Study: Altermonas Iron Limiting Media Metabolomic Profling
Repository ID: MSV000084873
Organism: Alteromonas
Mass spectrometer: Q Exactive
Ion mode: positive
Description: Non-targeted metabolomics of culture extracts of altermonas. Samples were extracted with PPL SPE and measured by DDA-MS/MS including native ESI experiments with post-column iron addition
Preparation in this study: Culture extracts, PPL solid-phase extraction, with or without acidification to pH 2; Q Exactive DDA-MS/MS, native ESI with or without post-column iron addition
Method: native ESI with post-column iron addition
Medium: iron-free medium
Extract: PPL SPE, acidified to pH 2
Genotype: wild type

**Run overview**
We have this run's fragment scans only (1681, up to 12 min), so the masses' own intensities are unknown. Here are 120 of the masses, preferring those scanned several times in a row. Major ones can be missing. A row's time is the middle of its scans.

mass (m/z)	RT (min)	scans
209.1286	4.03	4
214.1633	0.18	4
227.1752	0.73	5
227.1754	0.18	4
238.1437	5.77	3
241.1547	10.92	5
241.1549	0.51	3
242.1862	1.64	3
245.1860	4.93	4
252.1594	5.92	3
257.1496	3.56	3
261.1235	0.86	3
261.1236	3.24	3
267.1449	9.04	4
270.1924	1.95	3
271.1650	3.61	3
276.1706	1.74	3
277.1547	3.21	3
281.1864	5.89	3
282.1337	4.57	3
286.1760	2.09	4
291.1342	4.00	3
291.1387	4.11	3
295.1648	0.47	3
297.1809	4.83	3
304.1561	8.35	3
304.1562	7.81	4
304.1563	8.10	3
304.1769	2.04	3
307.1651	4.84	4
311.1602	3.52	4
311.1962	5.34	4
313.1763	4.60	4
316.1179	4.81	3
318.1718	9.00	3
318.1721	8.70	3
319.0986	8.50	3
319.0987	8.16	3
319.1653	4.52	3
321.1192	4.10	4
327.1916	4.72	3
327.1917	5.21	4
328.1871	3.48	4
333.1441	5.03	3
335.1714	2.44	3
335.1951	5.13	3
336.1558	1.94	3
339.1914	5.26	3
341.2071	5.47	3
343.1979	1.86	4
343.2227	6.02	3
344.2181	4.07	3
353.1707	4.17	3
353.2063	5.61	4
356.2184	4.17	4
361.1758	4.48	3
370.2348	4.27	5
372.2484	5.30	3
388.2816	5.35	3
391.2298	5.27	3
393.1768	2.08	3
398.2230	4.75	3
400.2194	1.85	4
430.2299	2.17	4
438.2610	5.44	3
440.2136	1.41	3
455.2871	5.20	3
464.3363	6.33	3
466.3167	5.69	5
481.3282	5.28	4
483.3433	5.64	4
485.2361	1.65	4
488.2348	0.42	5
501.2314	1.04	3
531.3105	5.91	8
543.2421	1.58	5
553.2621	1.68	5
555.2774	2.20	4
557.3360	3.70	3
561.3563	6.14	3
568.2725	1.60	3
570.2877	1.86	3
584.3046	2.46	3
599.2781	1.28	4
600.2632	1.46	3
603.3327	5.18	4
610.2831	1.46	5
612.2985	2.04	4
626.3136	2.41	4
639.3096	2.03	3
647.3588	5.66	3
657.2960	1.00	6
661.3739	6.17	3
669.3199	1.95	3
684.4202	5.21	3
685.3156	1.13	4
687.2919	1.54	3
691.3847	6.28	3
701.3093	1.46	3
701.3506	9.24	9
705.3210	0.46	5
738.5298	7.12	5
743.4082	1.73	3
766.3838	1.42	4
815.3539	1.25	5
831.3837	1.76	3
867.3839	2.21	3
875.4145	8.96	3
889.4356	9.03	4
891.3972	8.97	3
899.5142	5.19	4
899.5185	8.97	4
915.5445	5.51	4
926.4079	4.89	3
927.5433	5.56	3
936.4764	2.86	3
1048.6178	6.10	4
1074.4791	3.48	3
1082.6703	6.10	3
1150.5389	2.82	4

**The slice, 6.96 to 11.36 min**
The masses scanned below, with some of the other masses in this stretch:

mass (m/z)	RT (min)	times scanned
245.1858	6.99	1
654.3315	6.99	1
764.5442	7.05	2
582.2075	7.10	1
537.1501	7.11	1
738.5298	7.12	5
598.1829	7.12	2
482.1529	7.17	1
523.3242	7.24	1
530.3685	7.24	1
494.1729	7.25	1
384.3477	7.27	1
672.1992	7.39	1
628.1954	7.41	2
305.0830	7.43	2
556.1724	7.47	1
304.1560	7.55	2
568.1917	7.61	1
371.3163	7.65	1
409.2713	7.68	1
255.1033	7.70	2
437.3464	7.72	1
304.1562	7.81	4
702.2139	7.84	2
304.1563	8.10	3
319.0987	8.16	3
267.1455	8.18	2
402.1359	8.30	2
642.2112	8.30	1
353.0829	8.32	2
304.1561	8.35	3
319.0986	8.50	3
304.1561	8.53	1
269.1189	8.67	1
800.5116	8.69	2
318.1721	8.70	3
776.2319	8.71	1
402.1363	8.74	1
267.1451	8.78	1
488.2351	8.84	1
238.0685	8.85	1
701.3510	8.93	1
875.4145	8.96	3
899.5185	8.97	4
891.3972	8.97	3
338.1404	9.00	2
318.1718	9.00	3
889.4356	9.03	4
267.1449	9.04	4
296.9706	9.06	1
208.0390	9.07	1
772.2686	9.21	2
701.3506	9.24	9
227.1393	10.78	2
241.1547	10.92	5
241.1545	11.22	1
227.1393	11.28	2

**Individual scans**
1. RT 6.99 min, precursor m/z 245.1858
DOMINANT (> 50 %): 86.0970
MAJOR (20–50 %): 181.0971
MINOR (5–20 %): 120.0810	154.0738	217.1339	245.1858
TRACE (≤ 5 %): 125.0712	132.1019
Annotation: C12H25N2O3+; most likely C12H24N2O3 as [M+H]+. No structure assigned. Confidence 0.99. Likely class: Carboxylic acids and derivatives.
Peak assignments:
  245.1858 C12H25N2O3+ (precursor)
  132.1019 C6H14NO2+
  120.0810 C8H10N+
  86.0970 C5H12N+

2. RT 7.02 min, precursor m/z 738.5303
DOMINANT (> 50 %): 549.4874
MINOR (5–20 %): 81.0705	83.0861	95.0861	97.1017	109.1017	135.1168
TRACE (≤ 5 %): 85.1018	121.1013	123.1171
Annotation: [M+NH4]+ of PG 32:1, C38H73O10P (rule-based lipid annotation).
Peak assignments:
  549.4874 C35H65O4+
  135.1168 C10H15+
  123.1171 C9H15+
  121.1013 C9H13+
  109.1017 C8H13+
  97.1017 C7H13+
  95.0861 C7H11+
  83.0861 C6H11+
  81.0705 C6H9+

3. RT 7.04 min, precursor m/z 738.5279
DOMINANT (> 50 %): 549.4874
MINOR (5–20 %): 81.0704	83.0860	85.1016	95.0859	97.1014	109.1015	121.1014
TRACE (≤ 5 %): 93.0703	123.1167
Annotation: Level 3: PG 32:1 | C38H73O10P | [M+NH4]+. Only the total of carbons and double bonds is known.
Peak assignments:
  549.4874 C35H65O4+
  123.1167 C9H15+
  121.1014 C9H13+
  109.1015 C8H13+
  97.1014 C7H13+
  95.0859 C7H11+
  85.1016 C6H13+
  83.0860 C6H11+
  81.0704 C6H9+

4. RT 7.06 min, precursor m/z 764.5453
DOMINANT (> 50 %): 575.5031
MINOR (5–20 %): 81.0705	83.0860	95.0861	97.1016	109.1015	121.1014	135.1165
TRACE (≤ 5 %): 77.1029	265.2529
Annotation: Fragments are those of a phosphatidylglycerol (or its isomer BMP). Mass fits PG 34:2, C40H75O10P, as [M+NH4]+.
Peak assignments:
  575.5031 C37H67O4+
  135.1165 C10H15+
  121.1014 C9H13+
  109.1015 C8H13+
  97.1016 C7H13+
  95.0861 C7H11+
  83.0860 C6H11+
  81.0705 C6H9+

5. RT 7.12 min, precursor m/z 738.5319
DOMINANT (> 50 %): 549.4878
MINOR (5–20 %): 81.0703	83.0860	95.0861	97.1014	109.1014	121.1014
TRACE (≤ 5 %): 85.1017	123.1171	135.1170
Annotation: Lipid: PG 32:1 (C38H73O10P, [M+NH4]+).
Peak assignments:
  549.4878 C35H65O4+
  135.1170 C10H15+
  123.1171 C9H15+
  121.1014 C9H13+
  109.1014 C8H13+
  97.1014 C7H13+
  95.0861 C7H11+
  83.0860 C6H11+
  81.0703 C6H9+

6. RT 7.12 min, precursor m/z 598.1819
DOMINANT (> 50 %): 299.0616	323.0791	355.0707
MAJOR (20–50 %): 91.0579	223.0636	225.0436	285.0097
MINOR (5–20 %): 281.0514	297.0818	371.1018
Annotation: Reads as siloxane background ion. Confidence 0.95.

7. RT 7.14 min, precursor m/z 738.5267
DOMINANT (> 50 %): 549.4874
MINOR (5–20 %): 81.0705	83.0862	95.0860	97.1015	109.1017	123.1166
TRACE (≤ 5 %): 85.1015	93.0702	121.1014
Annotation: Lipid: PG 32:1 (C38H73O10P, [M+NH4]+). Only the total of carbons and double bonds is known.
Peak assignments:
  549.4874 C35H65O4+
  123.1166 C9H15+
  121.1014 C9H13+
  109.1017 C8H13+
  97.1015 C7H13+
  95.0860 C7H11+
  93.0702 C7H9+
  85.1015 C6H13+
  83.0862 C6H11+
  81.0705 C6H9+

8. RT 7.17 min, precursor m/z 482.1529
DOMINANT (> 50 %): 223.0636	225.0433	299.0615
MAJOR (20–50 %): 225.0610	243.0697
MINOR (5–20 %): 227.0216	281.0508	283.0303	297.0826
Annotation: Reads as siloxane background ion. Confidence 0.95.

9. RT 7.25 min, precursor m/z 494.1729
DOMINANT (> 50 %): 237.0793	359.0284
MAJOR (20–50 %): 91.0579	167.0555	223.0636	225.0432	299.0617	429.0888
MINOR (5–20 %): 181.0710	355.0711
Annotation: Reads as siloxane background ion. Confidence 0.95.

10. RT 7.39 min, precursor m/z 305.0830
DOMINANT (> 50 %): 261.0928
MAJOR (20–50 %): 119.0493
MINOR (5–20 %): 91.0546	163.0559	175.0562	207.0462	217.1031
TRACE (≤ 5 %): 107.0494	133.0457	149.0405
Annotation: Mass differences fit CO2 to 261.0928. Low-mass fragments fit 91.0546 C7H7+.

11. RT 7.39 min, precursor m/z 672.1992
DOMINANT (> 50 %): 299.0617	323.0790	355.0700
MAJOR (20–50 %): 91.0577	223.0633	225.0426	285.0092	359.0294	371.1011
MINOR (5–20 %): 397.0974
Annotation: Reads as siloxane background ion. Confidence 0.95.

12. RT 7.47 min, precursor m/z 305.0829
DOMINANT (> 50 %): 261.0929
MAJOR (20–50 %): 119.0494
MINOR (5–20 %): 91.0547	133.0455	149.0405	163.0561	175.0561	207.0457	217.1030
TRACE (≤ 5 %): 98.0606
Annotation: Mass differences fit CO2 to 261.0929. Low-mass fragments fit 91.0547 C7H7+.

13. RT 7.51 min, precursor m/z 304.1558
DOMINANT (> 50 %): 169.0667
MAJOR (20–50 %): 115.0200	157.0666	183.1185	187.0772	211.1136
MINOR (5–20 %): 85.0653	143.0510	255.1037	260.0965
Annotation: Low-mass fragments fit 85.0653 C5H9O+.

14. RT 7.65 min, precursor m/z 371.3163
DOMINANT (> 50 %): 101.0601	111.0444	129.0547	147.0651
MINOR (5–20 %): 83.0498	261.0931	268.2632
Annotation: Formula C22H42O4, ion [M+H]+. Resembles Di(2-ethylhexyl) adipate (CCCCC(CC)COC(=O)CCCCC(=O)OCC(CC)CCCC) but not peak for peak; possibly an isomer. Class: Fatty Acyls.
Peak assignments:
  147.0651 C6H11O4+
  129.0547 C6H9O3+
  111.0444 C6H7O2+
  101.0601 C5H9O2+
  83.0498 C5H7O+

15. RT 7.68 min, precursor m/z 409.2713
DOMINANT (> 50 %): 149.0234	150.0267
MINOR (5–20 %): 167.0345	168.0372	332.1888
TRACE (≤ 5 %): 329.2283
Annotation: Appears at about the same time as scan 14, and the two masses fit one molecule, C22H42O4, as [M+H]+ there and [M+K]+ here. So this ion is probably C22H42KO4+.

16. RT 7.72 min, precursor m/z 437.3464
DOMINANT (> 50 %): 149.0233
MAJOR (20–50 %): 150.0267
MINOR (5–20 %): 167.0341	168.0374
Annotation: C26H46NO4+; most likely C26H42O4 as [M+NH4]+. No structure assigned. Confidence 0.78. Likely class: Benzene and substituted derivatives. The selected precursor is its M+1 isotope peak.

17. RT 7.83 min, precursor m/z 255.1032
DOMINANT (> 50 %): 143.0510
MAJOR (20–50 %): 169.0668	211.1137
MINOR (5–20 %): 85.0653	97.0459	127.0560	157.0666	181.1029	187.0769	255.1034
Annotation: Mass differences fit CO2 to 211.1137. Low-mass fragments fit 85.0653 C5H9O+.

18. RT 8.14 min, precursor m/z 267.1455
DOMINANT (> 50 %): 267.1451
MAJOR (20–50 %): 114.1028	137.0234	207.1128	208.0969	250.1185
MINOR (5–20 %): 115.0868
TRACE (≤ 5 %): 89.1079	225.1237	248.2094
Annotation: C12H19N4O3+; most likely C12H18N4O3 as [M+H]+. No structure assigned. Confidence 0.99.
Structure candidates for C12H18N4O3 [M+H]+, most likely first:
  N-[4-(diaminomethylideneamino)butyl]-3,4-dihydroxybenzamide, N=C(N)NCCCCNC(=O)c1ccc(O)c(O)c1 (in silico): 0.07
  N-[4-(diaminomethylideneamino)butyl]-2,4-dihydroxybenzamide, N=C(N)NCCCCNC(=O)c1ccc(O)cc1O (in silico): 0.03
  not listed: 0.90
Peak assignments:
  267.1451 C12H19N4O3+ (precursor)
  250.1185 C12H16N3O3+ (NH3 lost)
  225.1237 C11H17N2O3+ (CH2N2 lost)
  208.0969 C11H14NO3+ (CH5N3 lost)
  207.1128 C11H15N2O2+ (CH4N2O lost)
  137.0234 C7H5O3+
  115.0868 C5H11N2O+
  114.1028 C5H12N3+
  89.1079 C4H13N2+

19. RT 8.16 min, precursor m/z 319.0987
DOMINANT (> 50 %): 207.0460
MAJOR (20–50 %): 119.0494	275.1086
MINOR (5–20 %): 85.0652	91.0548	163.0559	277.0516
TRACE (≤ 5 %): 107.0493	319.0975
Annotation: Mass differences fit CO2 to 275.1086. Low-mass fragments fit 91.0548 C7H7+, 85.0652 C5H9O+.

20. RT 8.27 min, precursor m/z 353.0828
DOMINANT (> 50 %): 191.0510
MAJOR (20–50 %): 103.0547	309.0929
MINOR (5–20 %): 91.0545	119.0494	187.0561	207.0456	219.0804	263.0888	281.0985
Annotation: Mass differences fit CO2 to 309.0929. Low-mass fragments fit 103.0547 C8H7+, 91.0545 C7H7+. Tentative formulas, best first: C20H14FO5+, score 0.17.

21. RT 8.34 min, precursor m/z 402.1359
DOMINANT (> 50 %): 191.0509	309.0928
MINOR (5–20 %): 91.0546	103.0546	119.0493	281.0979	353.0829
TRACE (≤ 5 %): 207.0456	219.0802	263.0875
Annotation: Low-mass fragments fit 103.0546 C8H7+, 91.0546 C7H7+.

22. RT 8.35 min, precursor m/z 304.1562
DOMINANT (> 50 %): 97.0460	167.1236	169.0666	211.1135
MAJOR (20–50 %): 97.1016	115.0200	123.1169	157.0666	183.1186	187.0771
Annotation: Low-mass fragments fit 123.1169 C9H15+, 97.1016 C7H13+.

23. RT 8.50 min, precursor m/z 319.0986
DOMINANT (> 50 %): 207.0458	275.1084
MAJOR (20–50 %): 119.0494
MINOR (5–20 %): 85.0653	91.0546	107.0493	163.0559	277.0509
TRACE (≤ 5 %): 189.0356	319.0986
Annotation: Mass differences fit CO2 to 275.1084. Low-mass fragments fit 107.0493 C7H7O+, 91.0546 C7H7+, 85.0653 C5H9O+. Tentative formulas, best first: C17H16FO5+, score 0.40.

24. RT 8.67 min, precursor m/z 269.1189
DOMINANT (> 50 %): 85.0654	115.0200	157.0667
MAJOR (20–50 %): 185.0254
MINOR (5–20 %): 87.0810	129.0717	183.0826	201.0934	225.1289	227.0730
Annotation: Mass differences fit C3H6 to 227.0730, CO2 to 225.1289. Low-mass fragments fit 87.0810 C5H11O+, 85.0654 C5H9O+.

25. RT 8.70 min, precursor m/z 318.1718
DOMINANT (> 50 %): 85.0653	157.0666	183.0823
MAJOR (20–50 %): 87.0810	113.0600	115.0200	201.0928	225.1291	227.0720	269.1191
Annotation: Low-mass fragments fit 113.0600 C6H9O2+, 87.0810 C5H11O+, 85.0653 C5H9O+.

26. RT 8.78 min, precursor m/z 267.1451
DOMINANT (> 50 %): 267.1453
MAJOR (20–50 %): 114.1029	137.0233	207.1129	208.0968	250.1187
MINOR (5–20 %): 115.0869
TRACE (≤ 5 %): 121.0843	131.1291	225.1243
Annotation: C12H19N4O3+; most likely C12H18N4O3 as [M+H]+. No structure assigned. Confidence 0.99.
Structure candidates for C12H18N4O3 [M+H]+, most likely first:
  N-[4-(diaminomethylideneamino)butyl]-3,4-dihydroxybenzamide, N=C(N)NCCCCNC(=O)c1ccc(O)c(O)c1 (in silico): 0.07
  N-[4-(diaminomethylideneamino)butyl]-2,4-dihydroxybenzamide, N=C(N)NCCCCNC(=O)c1ccc(O)cc1O (in silico): 0.03
  not listed: 0.90
Peak assignments:
  267.1453 C12H19N4O3+ (precursor)
  250.1187 C12H16N3O3+ (NH3 lost)
  225.1243 C11H17N2O3+ (CH2N2 lost)
  208.0968 C11H14NO3+ (CH5N3 lost)
  207.1129 C11H15N2O2+ (CH4N2O lost)
  137.0233 C7H5O3+
  131.1291 C5H15N4+
  115.0869 C5H11N2O+
  114.1029 C5H12N3+

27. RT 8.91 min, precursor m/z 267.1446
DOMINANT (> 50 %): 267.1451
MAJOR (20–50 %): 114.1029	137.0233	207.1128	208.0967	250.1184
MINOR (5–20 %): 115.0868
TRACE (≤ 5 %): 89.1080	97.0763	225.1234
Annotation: C12H19N4O3+; most likely C12H18N4O3 as [M+H]+. No structure assigned. Confidence 0.99.
Structure candidates for C12H18N4O3 [M+H]+, most likely first:
  N-[4-(diaminomethylideneamino)butyl]-3,4-dihydroxybenzamide, N=C(N)NCCCCNC(=O)c1ccc(O)c(O)c1 (in silico): 0.07
  N-[4-(diaminomethylideneamino)butyl]-2,4-dihydroxybenzamide, N=C(N)NCCCCNC(=O)c1ccc(O)cc1O (in silico): 0.03
  not listed: 0.90
Peak assignments:
  267.1451 C12H19N4O3+ (precursor)
  250.1184 C12H16N3O3+ (NH3 lost)
  225.1234 C11H17N2O3+ (CH2N2 lost)
  208.0967 C11H14NO3+ (CH5N3 lost)
  207.1128 C11H15N2O2+ (CH4N2O lost)
  137.0233 C7H5O3+
  115.0868 C5H11N2O+
  114.1029 C5H12N3+
  97.0763 C5H9N2+

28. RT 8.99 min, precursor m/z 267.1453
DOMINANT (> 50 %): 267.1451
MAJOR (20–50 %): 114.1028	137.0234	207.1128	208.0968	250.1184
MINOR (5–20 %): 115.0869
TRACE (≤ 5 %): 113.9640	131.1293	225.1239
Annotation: C12H19N4O3+; most likely C12H18N4O3 as [M+H]+. No structure assigned. Confidence 0.99.
Structure candidates for C12H18N4O3 [M+H]+, most likely first:
  N-[4-(diaminomethylideneamino)butyl]-3,4-dihydroxybenzamide, N=C(N)NCCCCNC(=O)c1ccc(O)c(O)c1 (in silico): 0.07
  N-[4-(diaminomethylideneamino)butyl]-2,4-dihydroxybenzamide, N=C(N)NCCCCNC(=O)c1ccc(O)cc1O (in silico): 0.03
  not listed: 0.90
Peak assignments:
  267.1451 C12H19N4O3+ (precursor)
  250.1184 C12H16N3O3+ (NH3 lost)
  225.1239 C11H17N2O3+ (CH2N2 lost)
  208.0968 C11H14NO3+ (CH5N3 lost)
  207.1128 C11H15N2O2+ (CH4N2O lost)
  137.0234 C7H5O3+
  115.0869 C5H11N2O+
  114.1028 C5H12N3+

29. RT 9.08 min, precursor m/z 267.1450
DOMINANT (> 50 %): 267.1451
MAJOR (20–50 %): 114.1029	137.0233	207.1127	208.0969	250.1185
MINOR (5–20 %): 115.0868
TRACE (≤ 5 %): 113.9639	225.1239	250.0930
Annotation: C12H19N4O3+; most likely C12H18N4O3 as [M+H]+. No structure assigned. Confidence 0.99.
Structure candidates for C12H18N4O3 [M+H]+, most likely first:
  N-[4-(diaminomethylideneamino)butyl]-3,4-dihydroxybenzamide, N=C(N)NCCCCNC(=O)c1ccc(O)c(O)c1 (in silico): 0.07
  N-[4-(diaminomethylideneamino)butyl]-2,4-dihydroxybenzamide, N=C(N)NCCCCNC(=O)c1ccc(O)cc1O (in silico): 0.03
  not listed: 0.90
Peak assignments:
  267.1451 C12H19N4O3+ (precursor)
  250.1185 C12H16N3O3+ (NH3 lost)
  225.1239 C11H17N2O3+ (CH2N2 lost)
  208.0969 C11H14NO3+ (CH5N3 lost)
  207.1127 C11H15N2O2+ (CH4N2O lost)
  137.0233 C7H5O3+
  115.0868 C5H11N2O+
  114.1029 C5H12N3+

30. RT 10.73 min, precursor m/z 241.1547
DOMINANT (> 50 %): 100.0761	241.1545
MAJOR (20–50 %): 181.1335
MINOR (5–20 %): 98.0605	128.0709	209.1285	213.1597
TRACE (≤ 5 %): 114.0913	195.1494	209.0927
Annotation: C12H21N2O3+; most likely C12H20N2O3 as [M+H]+. No structure assigned. Confidence 0.86. Likely class: Carboxylic acids and derivatives.
Structure candidates for C12H20N2O3 [M+H]+, most likely first:
  Gallaecimonamide B, COC12CCCN1C(=O)C(CC(C)C)NC2=O: 0.21
  Methylcordysinin A, COC1CCC2C(=O)NC(CC(C)C)C(=O)N12: 0.13
  not listed: 0.66
Peak assignments:
  241.1545 C12H21N2O3+ (precursor)
  213.1597 C11H21N2O2+ (CO lost)
  209.1285 C11H17N2O2+ (CH4O lost)
  195.1494 C11H19N2O+ (CH2O2 lost)
  181.1335 C10H17N2O+ (C2H4O2 lost)
  128.0709 C6H10NO2+
  114.0913 C6H12NO+
  100.0761 C5H10NO+
  98.0605 C5H8NO+

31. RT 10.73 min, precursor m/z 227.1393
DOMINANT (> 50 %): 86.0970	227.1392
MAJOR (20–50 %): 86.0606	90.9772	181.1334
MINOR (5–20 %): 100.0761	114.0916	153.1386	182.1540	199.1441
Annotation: C11H19N2O3+; most likely C11H18N2O3 as [M+H]+. No structure assigned. Confidence 0.83. Likely class: Carboxylic acids and derivatives.
Structure candidates for C11H18N2O3 [M+H]+, most likely first:
  cyclo(L-Leu-L-4-Hyp), CC(C)CC1NC(=O)C2CC(O)CN2C1=O: 0.15
  CC(C)CC1NC(=O)C2C(O)CCN2C1=O: 0.11
  CCC(C)C1NC(=O)C2CC(O)CN2C1=O: 0.06
  CCC(C)C1NC(=O)C2C(O)CCN2C1=O: 0.04
  CC(C)CC1N=C(O)C2CCC(O)N2C1=O: 0.03
  not listed: 0.61
Peak assignments:
  227.1392 C11H19N2O3+ (precursor)
  199.1441 C10H19N2O2+ (CO lost)
  181.1334 C10H17N2O+ (CH2O2 lost)
  153.1386 C9H17N2+ (C2H2O3 lost)
  114.0916 C6H12NO+
  100.0761 C5H10NO+
  86.0970 C5H12N+
  86.0606 C4H8NO+

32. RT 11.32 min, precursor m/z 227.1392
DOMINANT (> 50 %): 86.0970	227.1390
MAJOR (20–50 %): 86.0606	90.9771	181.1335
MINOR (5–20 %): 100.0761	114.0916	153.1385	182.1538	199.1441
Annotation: C11H19N2O3+; most likely C11H18N2O3 as [M+H]+. No structure assigned. Confidence 0.83. Likely class: Carboxylic acids and derivatives.
Structure candidates for C11H18N2O3 [M+H]+, most likely first:
  cyclo(L-Leu-L-4-Hyp), CC(C)CC1NC(=O)C2CC(O)CN2C1=O: 0.15
  CC(C)CC1NC(=O)C2C(O)CCN2C1=O: 0.11
  CCC(C)C1NC(=O)C2CC(O)CN2C1=O: 0.06
  CCC(C)C1NC(=O)C2C(O)CCN2C1=O: 0.04
  CC(C)CC1N=C(O)C2CCC(O)N2C1=O: 0.03
  not listed: 0.61
Peak assignments:
  227.1390 C11H19N2O3+ (precursor)
  199.1441 C10H19N2O2+ (CO lost)
  181.1335 C10H17N2O+ (CH2O2 lost)
  153.1385 C9H17N2+ (C2H2O3 lost)
  114.0916 C6H12NO+
  100.0761 C5H10NO+
  86.0970 C5H12N+
  86.0606 C4H8NO+

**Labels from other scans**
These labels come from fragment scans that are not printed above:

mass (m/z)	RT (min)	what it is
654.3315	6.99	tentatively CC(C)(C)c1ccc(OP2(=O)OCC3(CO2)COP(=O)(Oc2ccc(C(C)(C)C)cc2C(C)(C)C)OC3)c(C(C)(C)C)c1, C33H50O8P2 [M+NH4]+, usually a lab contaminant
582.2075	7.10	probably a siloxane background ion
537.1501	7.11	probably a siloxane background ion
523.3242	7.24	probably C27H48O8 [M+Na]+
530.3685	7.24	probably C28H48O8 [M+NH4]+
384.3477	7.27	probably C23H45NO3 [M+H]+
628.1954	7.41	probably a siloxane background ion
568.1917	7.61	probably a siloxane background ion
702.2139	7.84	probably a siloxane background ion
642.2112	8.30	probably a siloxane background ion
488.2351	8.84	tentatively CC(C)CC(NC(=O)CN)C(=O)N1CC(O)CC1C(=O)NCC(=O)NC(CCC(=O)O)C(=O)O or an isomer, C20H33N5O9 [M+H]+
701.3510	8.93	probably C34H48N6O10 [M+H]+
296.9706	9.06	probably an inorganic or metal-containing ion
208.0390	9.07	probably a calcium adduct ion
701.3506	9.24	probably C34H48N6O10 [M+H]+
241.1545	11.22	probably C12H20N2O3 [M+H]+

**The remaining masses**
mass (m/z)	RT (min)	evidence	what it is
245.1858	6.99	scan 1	probably C12H24N2O3 [M+H]+
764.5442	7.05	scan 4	PG 34:2 or its isomer BMP, C40H75O10P [M+NH4]+
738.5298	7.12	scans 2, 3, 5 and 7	PG 32:1 or its isomer BMP, C38H73O10P [M+NH4]+
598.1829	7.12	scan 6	probably a siloxane background ion
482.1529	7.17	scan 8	probably a siloxane background ion
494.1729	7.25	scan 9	probably a siloxane background ion
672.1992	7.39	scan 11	probably a siloxane background ion
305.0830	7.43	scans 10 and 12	unassigned
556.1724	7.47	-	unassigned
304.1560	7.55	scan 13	unassigned
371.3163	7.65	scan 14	tentatively Di(2-ethylhexyl) adipate or an isomer, C22H42O4 [M+H]+, usually a lab contaminant
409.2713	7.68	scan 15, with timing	probably [M+K]+ of the molecule that gives 371.3163 (tentatively Di(2-ethylhexyl) adipate or an isomer), usually a lab contaminant
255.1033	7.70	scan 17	unassigned
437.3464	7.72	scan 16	perhaps an isotope peak of C26H46NO4+
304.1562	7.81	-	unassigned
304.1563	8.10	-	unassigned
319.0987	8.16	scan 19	unassigned
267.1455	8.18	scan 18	probably C12H18N4O3 [M+H]+
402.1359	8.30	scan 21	unassigned
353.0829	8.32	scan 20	unassigned
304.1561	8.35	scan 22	unassigned
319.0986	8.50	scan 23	unassigned
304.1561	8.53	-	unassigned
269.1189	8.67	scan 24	unassigned
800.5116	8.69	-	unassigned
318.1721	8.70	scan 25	unassigned
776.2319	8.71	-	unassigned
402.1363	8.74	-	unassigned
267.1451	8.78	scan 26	probably C12H18N4O3 [M+H]+
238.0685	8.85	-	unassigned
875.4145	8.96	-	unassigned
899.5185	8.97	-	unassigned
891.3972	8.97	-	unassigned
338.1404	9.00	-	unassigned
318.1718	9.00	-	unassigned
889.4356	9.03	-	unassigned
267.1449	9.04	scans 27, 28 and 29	probably C12H18N4O3 [M+H]+
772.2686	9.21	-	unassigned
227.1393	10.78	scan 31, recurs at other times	probably C11H18N2O3 [M+H]+ (perhaps background, or a peak's tail)
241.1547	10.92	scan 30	probably C12H20N2O3 [M+H]+
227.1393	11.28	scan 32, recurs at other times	probably C11H18N2O3 [M+H]+ (perhaps background, or a peak's tail)

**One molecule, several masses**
- At 7.65 min, 2 masses probably come from one molecule, tentatively Di(2-ethylhexyl) adipate or an isomer (C22H42O4), usually a lab contaminant: 371.3163 [M+H]+ and 409.2713 [M+K]+.